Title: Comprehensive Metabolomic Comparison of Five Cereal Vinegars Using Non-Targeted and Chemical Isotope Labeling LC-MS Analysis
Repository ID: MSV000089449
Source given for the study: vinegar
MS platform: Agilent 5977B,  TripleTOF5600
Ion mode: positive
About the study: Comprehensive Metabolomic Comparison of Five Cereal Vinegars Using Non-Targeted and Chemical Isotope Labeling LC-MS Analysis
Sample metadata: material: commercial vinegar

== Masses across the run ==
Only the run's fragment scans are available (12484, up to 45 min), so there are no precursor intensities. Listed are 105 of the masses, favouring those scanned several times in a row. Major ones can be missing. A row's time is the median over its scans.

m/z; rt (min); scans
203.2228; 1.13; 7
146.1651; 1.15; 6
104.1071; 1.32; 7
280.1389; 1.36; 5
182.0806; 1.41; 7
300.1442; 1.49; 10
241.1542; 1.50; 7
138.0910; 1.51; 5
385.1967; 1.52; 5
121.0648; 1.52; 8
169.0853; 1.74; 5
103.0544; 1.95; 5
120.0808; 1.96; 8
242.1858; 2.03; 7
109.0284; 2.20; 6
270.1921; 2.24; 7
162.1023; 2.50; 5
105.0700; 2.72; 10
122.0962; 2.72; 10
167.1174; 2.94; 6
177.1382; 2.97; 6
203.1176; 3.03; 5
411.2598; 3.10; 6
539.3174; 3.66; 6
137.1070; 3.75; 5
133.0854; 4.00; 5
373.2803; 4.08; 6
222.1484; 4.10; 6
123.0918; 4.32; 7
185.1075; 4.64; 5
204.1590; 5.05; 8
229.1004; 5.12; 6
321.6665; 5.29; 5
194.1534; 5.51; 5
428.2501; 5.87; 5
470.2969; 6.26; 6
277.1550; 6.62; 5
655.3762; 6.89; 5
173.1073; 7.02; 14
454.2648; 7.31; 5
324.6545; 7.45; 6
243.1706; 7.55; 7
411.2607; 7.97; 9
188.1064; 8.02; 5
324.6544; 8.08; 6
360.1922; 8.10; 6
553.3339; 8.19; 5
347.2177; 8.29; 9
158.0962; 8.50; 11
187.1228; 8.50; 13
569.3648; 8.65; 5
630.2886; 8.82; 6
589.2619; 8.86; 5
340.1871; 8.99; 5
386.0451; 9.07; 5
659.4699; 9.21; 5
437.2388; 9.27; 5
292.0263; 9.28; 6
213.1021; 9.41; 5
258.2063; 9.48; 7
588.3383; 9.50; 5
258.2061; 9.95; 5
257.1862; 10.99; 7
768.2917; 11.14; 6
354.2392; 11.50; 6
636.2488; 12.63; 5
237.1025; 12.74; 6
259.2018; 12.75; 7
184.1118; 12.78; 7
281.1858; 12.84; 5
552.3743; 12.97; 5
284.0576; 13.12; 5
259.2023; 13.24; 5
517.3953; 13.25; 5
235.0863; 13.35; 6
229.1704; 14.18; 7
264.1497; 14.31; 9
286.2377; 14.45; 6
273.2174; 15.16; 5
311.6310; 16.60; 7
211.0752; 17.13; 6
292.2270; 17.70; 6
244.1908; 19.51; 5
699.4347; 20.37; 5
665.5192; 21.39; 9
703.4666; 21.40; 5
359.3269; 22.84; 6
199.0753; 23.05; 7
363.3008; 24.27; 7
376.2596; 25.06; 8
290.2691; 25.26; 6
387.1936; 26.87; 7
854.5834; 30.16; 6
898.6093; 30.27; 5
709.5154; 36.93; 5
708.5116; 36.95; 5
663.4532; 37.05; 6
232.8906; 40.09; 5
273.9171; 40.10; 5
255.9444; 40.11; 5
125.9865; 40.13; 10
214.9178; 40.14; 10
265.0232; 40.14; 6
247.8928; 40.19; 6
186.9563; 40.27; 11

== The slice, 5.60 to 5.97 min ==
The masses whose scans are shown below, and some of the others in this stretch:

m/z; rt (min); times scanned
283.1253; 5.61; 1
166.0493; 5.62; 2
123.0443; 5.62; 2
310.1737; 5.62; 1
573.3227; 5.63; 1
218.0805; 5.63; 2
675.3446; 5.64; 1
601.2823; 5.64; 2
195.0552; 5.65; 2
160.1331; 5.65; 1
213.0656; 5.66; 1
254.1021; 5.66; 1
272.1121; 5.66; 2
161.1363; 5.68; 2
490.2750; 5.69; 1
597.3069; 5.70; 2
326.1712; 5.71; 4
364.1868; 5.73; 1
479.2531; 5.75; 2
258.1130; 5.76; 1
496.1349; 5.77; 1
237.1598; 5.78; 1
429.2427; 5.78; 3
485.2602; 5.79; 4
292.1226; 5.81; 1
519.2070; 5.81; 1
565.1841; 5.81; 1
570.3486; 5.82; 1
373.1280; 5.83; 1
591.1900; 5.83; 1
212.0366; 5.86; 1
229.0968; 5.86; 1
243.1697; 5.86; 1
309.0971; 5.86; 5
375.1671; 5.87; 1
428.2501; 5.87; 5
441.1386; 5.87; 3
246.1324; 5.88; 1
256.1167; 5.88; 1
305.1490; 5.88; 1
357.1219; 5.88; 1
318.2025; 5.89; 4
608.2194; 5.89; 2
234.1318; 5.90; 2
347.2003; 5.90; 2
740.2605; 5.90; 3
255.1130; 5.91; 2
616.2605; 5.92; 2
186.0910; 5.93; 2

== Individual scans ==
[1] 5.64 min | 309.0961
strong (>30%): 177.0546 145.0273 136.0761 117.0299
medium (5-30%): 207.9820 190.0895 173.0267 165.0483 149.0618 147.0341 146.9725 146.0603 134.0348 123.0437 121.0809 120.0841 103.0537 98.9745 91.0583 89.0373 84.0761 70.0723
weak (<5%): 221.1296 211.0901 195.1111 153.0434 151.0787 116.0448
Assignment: C15H17O7+; most likely C15H16O7 as [M+H]+. No structure assigned. Class: Cinnamic acids and derivatives.
Peak formulas, by exact mass:
103.0537 C8H7+
123.0437 C7H7O2+
145.0273 C9H5O2+
177.0546 C10H9O3+
Structure candidates, most likely first:
COc1cc(C=CC(=O)C(CCC(=O)O)C(=O)O)ccc1O as [M+H]+: 0.07
COc1cc(C=CC(=O)OC2C(O)OCC(O)C2O)ccc1O as [M+H-H2O]+: 0.04
other: 0.89

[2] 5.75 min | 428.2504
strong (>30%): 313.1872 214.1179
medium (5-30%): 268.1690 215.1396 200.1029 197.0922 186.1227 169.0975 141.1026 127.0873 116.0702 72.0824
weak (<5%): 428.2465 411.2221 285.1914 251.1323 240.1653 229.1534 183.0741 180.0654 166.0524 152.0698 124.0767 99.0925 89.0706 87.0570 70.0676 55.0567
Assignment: C19H34N5O6+; most likely C19H33N5O6 as [M+H]+. No structure assigned. Class: Carboxylic acids and derivatives.
Peak formulas, by exact mass:
116.0702 C5H10NO2+
127.0873 C6H11N2O+
141.1026 C7H13N2O+
169.0975 C8H13N2O2+
180.0654 C9H10NO3+
186.1227 C8H16N3O2+
197.0922 C9H13N2O3+
200.1029 C8H14N3O3+
214.1179 C9H16N3O3+
215.1396 C10H19N2O3+
313.1872 C14H25N4O4+
428.2465 C19H34N5O6+ (precursor)
Structure candidates for C19H33N5O6 [M+H]+, most likely first:
CC(C)C(N)C(=O)NC(CC(N)=O)C(=O)NC(C(=O)N1CCCC1C(=O)O)C(C)C (in silico): 0.10
CC(C)C(NC(=O)C(N)CC(N)=O)C(=O)NC(C(=O)N1CCCC1C(=O)O)C(C)C (in silico): 0.06
other: 0.84

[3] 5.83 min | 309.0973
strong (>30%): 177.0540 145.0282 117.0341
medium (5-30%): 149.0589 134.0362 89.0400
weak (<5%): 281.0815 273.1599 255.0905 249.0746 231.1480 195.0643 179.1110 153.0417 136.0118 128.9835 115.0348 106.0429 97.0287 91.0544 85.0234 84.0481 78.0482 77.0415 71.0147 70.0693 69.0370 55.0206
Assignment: C15H17O7+; most likely C15H16O7 as [M+H]+. No structure assigned. Class: Cinnamic acids and derivatives.
Peak formulas, by exact mass:
117.0341 C8H5O+
145.0282 C9H5O2+
149.0589 C9H9O2+
177.0540 C10H9O3+

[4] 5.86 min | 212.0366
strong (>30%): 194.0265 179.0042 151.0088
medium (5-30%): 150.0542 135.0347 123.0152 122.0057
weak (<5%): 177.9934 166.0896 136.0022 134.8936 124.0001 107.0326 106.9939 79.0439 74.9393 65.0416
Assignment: Tentative composition C9H10NO3S+.
Peak formulas, by exact mass:
122.0057 C6H4NS+ (loss of C3H6O3)
150.0542 C8H8NO2+ (loss of CH2OS)
151.0088 C7H5NOS+•
179.0042 C8H5NO2S+•
194.0265 C9H8NO2S+ (loss of H2O)
Structure candidates for C9H9NO3S [M+H]+, most likely first:
COc1cc2sc(CO)nc2cc1O (in silico): 0.11
COc1cc2nc(CO)sc2cc1O (in silico): 0.04
other: 0.85

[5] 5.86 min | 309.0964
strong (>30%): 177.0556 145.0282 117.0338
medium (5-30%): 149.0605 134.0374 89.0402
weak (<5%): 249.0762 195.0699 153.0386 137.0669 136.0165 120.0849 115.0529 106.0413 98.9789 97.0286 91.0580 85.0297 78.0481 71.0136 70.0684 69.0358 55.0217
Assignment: The ion is C15H17O7+. Class: Cinnamic acids and derivatives. May be an in-source fragment.
Peak formulas, by exact mass:
117.0338 C8H5O+
145.0282 C9H5O2+
149.0605 C9H9O2+
177.0556 C10H9O3+

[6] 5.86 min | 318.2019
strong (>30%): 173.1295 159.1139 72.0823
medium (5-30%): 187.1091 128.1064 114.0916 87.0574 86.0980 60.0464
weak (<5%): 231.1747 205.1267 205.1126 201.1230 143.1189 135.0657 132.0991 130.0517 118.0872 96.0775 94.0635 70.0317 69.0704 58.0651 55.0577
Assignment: C14H28N3O5+; most likely C14H27N3O5 as [M+H]+. No structure assigned. Class: Carboxylic acids and derivatives.
Peak formulas, by exact mass:
114.0916 C6H12NO+
128.1064 C7H14NO+
159.1139 C7H15N2O2+
173.1295 C8H17N2O2+
187.1091 C8H15N2O3+
Structure candidates for C14H27N3O5 [M+H]+, most likely first:
Ser-Val-Leu, CC(C)CC(NC(=O)C(NC(=O)C(N)CO)C(C)C)C(=O)O: 0.12
Ser-Val-Ile, CCC(C)C(NC(=O)C(NC(=O)C(N)CO)C(C)C)C(=O)O: 0.12
other: 0.76

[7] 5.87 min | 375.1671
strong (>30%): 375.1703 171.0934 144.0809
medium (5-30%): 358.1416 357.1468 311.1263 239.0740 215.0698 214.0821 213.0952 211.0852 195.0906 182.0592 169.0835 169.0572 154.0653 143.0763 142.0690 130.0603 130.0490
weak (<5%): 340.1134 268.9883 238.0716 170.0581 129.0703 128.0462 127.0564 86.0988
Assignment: Tentative composition C21H24N2NaO3+.
Peak formulas, by exact mass:
128.0462 C7H7NNa+
130.0490 C5H8NO3+
144.0809 C10H10N+
154.0653 C11H8N+
169.0572 C5H10N2NaO3+
169.0835 C7H14NaO3+
170.0581 C9H9NNaO+
182.0592 C12H8NO+
215.0698 C13H11O3+
358.1416 C21H21NNaO3+ (loss of NH3)
375.1703 C21H24N2NaO3+ (precursor)

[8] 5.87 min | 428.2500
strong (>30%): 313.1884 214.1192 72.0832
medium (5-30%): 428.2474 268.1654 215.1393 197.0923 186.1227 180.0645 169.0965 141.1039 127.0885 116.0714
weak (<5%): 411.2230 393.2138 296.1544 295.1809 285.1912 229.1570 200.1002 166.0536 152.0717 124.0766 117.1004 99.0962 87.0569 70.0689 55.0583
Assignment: C19H34N5O6+; most likely C19H33N5O6 as [M+H]+. No structure assigned. Class: Carboxylic acids and derivatives.
Peak formulas, by exact mass:
116.0714 C5H10NO2+
124.0766 C7H10NO+
169.0965 C8H13N2O2+
186.1227 C8H16N3O2+
197.0923 C9H13N2O3+
214.1192 C9H16N3O3+
215.1393 C10H19N2O3+
268.1654 C13H22N3O3+
285.1912 C13H25N4O3+
313.1884 C14H25N4O4+
428.2474 C19H34N5O6+ (precursor)
Structure candidates for C19H33N5O6 [M+H]+, most likely first:
CC(C)C(N)C(=O)NC(CC(N)=O)C(=O)NC(C(=O)N1CCCC1C(=O)O)C(C)C (in silico): 0.10
CC(C)C(NC(=O)C(N)CC(N)=O)C(=O)NC(C(=O)N1CCCC1C(=O)O)C(C)C (in silico): 0.06
other: 0.84

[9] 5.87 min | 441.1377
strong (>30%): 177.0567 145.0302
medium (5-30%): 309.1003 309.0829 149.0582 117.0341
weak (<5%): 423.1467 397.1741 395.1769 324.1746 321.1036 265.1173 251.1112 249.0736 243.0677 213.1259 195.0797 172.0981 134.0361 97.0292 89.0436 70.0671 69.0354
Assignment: Tentative composition C20H25O11+. May be an in-source fragment. Much of the strong signal is not assigned to this ion.

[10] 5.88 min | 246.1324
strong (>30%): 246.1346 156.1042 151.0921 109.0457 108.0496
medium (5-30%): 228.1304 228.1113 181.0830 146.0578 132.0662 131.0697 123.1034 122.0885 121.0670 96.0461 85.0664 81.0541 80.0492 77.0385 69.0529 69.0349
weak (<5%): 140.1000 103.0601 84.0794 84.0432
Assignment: Tentative composition C14H17N2O2+. The selected precursor is its M+1 isotope peak.

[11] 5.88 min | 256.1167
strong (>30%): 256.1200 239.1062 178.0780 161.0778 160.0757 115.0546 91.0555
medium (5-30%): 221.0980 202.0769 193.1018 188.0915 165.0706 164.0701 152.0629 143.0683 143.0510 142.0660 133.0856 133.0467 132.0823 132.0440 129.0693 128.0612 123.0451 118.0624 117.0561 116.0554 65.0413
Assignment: Tentative composition C15H15N2O2+. The selected precursor is its M+1 isotope peak.

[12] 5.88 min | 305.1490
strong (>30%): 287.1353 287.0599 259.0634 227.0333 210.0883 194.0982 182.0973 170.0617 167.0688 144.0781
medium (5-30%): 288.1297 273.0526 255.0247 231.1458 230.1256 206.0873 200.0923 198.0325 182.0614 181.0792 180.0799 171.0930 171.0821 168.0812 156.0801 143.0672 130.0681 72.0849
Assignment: Tentative composition C16H21N2O4+.

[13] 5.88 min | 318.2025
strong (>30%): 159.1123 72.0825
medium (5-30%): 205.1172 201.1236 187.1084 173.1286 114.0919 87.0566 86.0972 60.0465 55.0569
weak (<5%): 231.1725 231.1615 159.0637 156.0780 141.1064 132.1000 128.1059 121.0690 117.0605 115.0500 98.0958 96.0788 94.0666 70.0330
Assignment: C14H28N3O5+; most likely C14H27N3O5 as [M+H]+. No structure assigned. Class: Carboxylic acids and derivatives.
Peak formulas, by exact mass:
86.0972 C5H12N+
114.0919 C6H12NO+
159.1123 C7H15N2O2+
173.1286 C8H17N2O2+
187.1084 C8H15N2O3+
201.1236 C9H17N2O3+
205.1172 C8H17N2O4+
Structure candidates for C14H27N3O5 [M+H]+, most likely first:
Ser-Val-Leu, CC(C)CC(NC(=O)C(NC(=O)C(N)CO)C(C)C)C(=O)O: 0.12
Ser-Val-Ile, CCC(C)C(NC(=O)C(NC(=O)C(N)CO)C(C)C)C(=O)O: 0.12
other: 0.76

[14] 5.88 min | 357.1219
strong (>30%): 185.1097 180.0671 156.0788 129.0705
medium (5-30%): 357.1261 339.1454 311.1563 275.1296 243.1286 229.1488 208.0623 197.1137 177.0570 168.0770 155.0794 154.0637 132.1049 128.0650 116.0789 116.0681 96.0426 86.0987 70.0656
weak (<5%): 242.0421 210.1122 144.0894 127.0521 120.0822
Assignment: Fragments with one fitting formula: 129.0705 C10H9+, 70.0656 C4H8N+.

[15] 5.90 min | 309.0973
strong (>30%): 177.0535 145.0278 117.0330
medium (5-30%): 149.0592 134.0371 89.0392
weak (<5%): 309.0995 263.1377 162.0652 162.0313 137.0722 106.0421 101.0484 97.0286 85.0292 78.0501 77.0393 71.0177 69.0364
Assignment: The ion is C15H17O7+. Class: Cinnamic acids and derivatives. May be an in-source fragment.
Peak formulas, by exact mass:
89.0392 C7H5+
117.0330 C8H5O+
145.0278 C9H5O2+
149.0592 C9H9O2+
177.0535 C10H9O3+
309.0995 C15H17O7+ (precursor)

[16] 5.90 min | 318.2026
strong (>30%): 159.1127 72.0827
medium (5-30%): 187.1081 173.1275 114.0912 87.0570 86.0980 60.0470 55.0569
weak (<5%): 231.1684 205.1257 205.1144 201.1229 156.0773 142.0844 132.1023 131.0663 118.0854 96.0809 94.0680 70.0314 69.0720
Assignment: C14H28N3O5+; most likely C14H27N3O5 as [M+H]+. No structure assigned. Class: Carboxylic acids and derivatives.
Peak formulas, by exact mass:
114.0912 C6H12NO+
159.1127 C7H15N2O2+
173.1275 C8H17N2O2+
187.1081 C8H15N2O3+
Structure candidates for C14H27N3O5 [M+H]+, most likely first:
Ser-Val-Leu, CC(C)CC(NC(=O)C(NC(=O)C(N)CO)C(C)C)C(=O)O: 0.12
Ser-Val-Ile, CCC(C)C(NC(=O)C(NC(=O)C(N)CO)C(C)C)C(=O)O: 0.12
other: 0.76

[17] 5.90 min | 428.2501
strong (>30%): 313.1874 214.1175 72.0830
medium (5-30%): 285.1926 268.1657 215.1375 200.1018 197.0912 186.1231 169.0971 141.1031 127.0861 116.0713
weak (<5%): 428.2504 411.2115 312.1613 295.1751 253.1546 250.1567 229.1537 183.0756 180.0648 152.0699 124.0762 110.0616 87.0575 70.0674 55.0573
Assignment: C19H34N5O6+; most likely C19H33N5O6 as [M+H]+. No structure assigned. Class: Carboxylic acids and derivatives.
Peak formulas, by exact mass:
116.0713 C5H10NO2+
127.0861 C6H11N2O+
141.1031 C7H13N2O+
169.0971 C8H13N2O2+
180.0648 C9H10NO3+
186.1231 C8H16N3O2+
197.0912 C9H13N2O3+
200.1018 C8H14N3O3+
214.1175 C9H16N3O3+
268.1657 C13H22N3O3+
285.1926 C13H25N4O3+
313.1874 C14H25N4O4+
428.2504 C19H34N5O6+ (precursor)
Structure candidates for C19H33N5O6 [M+H]+, most likely first:
CC(C)C(N)C(=O)NC(CC(N)=O)C(=O)NC(C(=O)N1CCCC1C(=O)O)C(C)C (in silico): 0.10
CC(C)C(NC(=O)C(N)CC(N)=O)C(=O)NC(C(=O)N1CCCC1C(=O)O)C(C)C (in silico): 0.06
other: 0.84

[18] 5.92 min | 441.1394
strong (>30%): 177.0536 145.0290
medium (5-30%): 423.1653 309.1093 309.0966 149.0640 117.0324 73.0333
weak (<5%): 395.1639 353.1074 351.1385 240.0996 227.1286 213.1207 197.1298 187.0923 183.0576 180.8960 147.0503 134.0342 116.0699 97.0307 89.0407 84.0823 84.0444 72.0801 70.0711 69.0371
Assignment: The ion is C20H25O11+. Class: Cinnamic acids and derivatives. May be an in-source fragment.
Peak formulas, by exact mass:
117.0324 C8H5O+
145.0290 C9H5O2+
177.0536 C10H9O3+
309.0966 C15H17O7+

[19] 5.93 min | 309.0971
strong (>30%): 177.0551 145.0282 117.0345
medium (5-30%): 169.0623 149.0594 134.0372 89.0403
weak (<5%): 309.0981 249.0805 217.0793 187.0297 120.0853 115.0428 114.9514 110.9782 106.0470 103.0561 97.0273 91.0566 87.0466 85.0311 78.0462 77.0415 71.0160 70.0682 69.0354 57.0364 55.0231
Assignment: The ion is C15H17O7+. Class: Cinnamic acids and derivatives. May be an in-source fragment.
Peak formulas, by exact mass:
117.0345 C8H5O+
145.0282 C9H5O2+
149.0594 C9H9O2+
177.0551 C10H9O3+
309.0981 C15H17O7+ (precursor)

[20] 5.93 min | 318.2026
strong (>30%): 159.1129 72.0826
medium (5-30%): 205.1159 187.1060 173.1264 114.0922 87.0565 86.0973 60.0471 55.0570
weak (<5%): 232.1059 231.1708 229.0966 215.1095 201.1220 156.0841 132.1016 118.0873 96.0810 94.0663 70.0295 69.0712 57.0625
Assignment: C14H28N3O5+; most likely C14H27N3O5 as [M+H]+. No structure assigned. Class: Carboxylic acids and derivatives.
Peak formulas, by exact mass:
86.0973 C5H12N+
87.0565 C3H7N2O+
114.0922 C6H12NO+
159.1129 C7H15N2O2+
Structure candidates for C14H27N3O5 [M+H]+, most likely first:
Ser-Val-Leu, CC(C)CC(NC(=O)C(NC(=O)C(N)CO)C(C)C)C(=O)O: 0.12
Ser-Val-Ile, CCC(C)C(NC(=O)C(NC(=O)C(N)CO)C(C)C)C(=O)O: 0.12
other: 0.76

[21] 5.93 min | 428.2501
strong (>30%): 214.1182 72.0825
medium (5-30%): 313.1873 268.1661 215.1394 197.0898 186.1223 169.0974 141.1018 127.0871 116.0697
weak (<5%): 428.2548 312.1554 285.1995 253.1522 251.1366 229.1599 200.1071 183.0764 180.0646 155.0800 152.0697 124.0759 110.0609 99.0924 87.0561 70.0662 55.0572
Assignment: C19H34N5O6+; most likely C19H33N5O6 as [M+H]+. No structure assigned. Class: Carboxylic acids and derivatives.
Peak formulas, by exact mass:
116.0697 C5H10NO2+
127.0871 C6H11N2O+
141.1018 C7H13N2O+
169.0974 C8H13N2O2+
180.0646 C9H10NO3+
186.1223 C8H16N3O2+
214.1182 C9H16N3O3+
215.1394 C10H19N2O3+
268.1661 C13H22N3O3+
313.1873 C14H25N4O4+
428.2548 C19H34N5O6+ (precursor)
Structure candidates for C19H33N5O6 [M+H]+, most likely first:
CC(C)C(N)C(=O)NC(CC(N)=O)C(=O)NC(C(=O)N1CCCC1C(=O)O)C(C)C (in silico): 0.10
CC(C)C(NC(=O)C(N)CC(N)=O)C(=O)NC(C(=O)N1CCCC1C(=O)O)C(C)C (in silico): 0.06
other: 0.84

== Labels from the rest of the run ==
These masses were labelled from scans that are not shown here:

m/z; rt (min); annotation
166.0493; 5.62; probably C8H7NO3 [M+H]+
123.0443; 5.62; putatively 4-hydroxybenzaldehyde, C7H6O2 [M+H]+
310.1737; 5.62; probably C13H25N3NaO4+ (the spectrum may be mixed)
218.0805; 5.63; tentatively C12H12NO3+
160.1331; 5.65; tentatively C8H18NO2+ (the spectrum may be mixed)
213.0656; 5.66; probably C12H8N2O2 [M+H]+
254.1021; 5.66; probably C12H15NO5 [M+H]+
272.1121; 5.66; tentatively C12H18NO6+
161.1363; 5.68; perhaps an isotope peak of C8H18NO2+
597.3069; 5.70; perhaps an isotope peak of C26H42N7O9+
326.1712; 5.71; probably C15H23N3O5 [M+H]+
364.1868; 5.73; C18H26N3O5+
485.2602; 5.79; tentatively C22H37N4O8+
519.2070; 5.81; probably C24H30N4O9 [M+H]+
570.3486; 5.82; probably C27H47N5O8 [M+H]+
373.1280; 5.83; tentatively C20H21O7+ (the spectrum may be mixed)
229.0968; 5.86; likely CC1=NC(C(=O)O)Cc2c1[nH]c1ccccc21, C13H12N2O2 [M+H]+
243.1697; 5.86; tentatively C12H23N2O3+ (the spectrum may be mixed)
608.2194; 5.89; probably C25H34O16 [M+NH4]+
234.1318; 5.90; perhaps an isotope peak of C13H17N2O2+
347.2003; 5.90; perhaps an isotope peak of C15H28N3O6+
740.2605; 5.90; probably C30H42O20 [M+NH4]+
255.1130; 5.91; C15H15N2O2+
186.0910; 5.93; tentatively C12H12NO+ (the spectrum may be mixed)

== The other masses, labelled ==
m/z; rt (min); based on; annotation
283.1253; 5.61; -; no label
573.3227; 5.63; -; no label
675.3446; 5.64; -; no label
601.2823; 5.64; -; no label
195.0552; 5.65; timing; probably [M+H-H2O]+ of the molecule that gives 213.0656 (C12H8N2O2)
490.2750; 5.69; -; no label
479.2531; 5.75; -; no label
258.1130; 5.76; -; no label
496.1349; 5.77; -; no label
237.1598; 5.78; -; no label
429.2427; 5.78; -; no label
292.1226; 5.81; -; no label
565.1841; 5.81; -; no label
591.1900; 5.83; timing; probably [M+H]+ of the molecule that gives 608.2194 (C25H34O16)
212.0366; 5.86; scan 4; tentatively C9H10NO3S+
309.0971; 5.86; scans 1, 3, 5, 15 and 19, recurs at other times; probably C15H16O7 [M+H]+ (perhaps background, or a peak's tail)
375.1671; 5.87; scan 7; tentatively C21H24N2NaO3+
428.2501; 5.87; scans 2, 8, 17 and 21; probably C19H33N5O6 [M+H]+
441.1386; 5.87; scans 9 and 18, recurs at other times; tentatively C20H25O11+ (the spectrum may be mixed) (perhaps background, or a peak's tail)
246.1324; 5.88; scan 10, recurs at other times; perhaps an isotope peak of C14H17N2O2+ (perhaps background, or a peak's tail)
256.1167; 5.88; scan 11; perhaps an isotope peak of C15H15N2O2+
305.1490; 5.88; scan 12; tentatively C16H21N2O4+
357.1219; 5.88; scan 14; no label
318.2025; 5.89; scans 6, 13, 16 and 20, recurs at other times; probably C14H27N3O5 [M+H]+ (perhaps background, or a peak's tail)
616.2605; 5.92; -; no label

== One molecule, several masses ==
- At 5.66 min, 2 masses probably come from one molecule, C12H8N2O2: 213.0656 [M+H]+ and 195.0552 [M+H-H2O]+.
- At 5.89 min, 2 masses probably come from one molecule, C25H34O16: 608.2194 [M+NH4]+ and 591.1900 [M+H]+.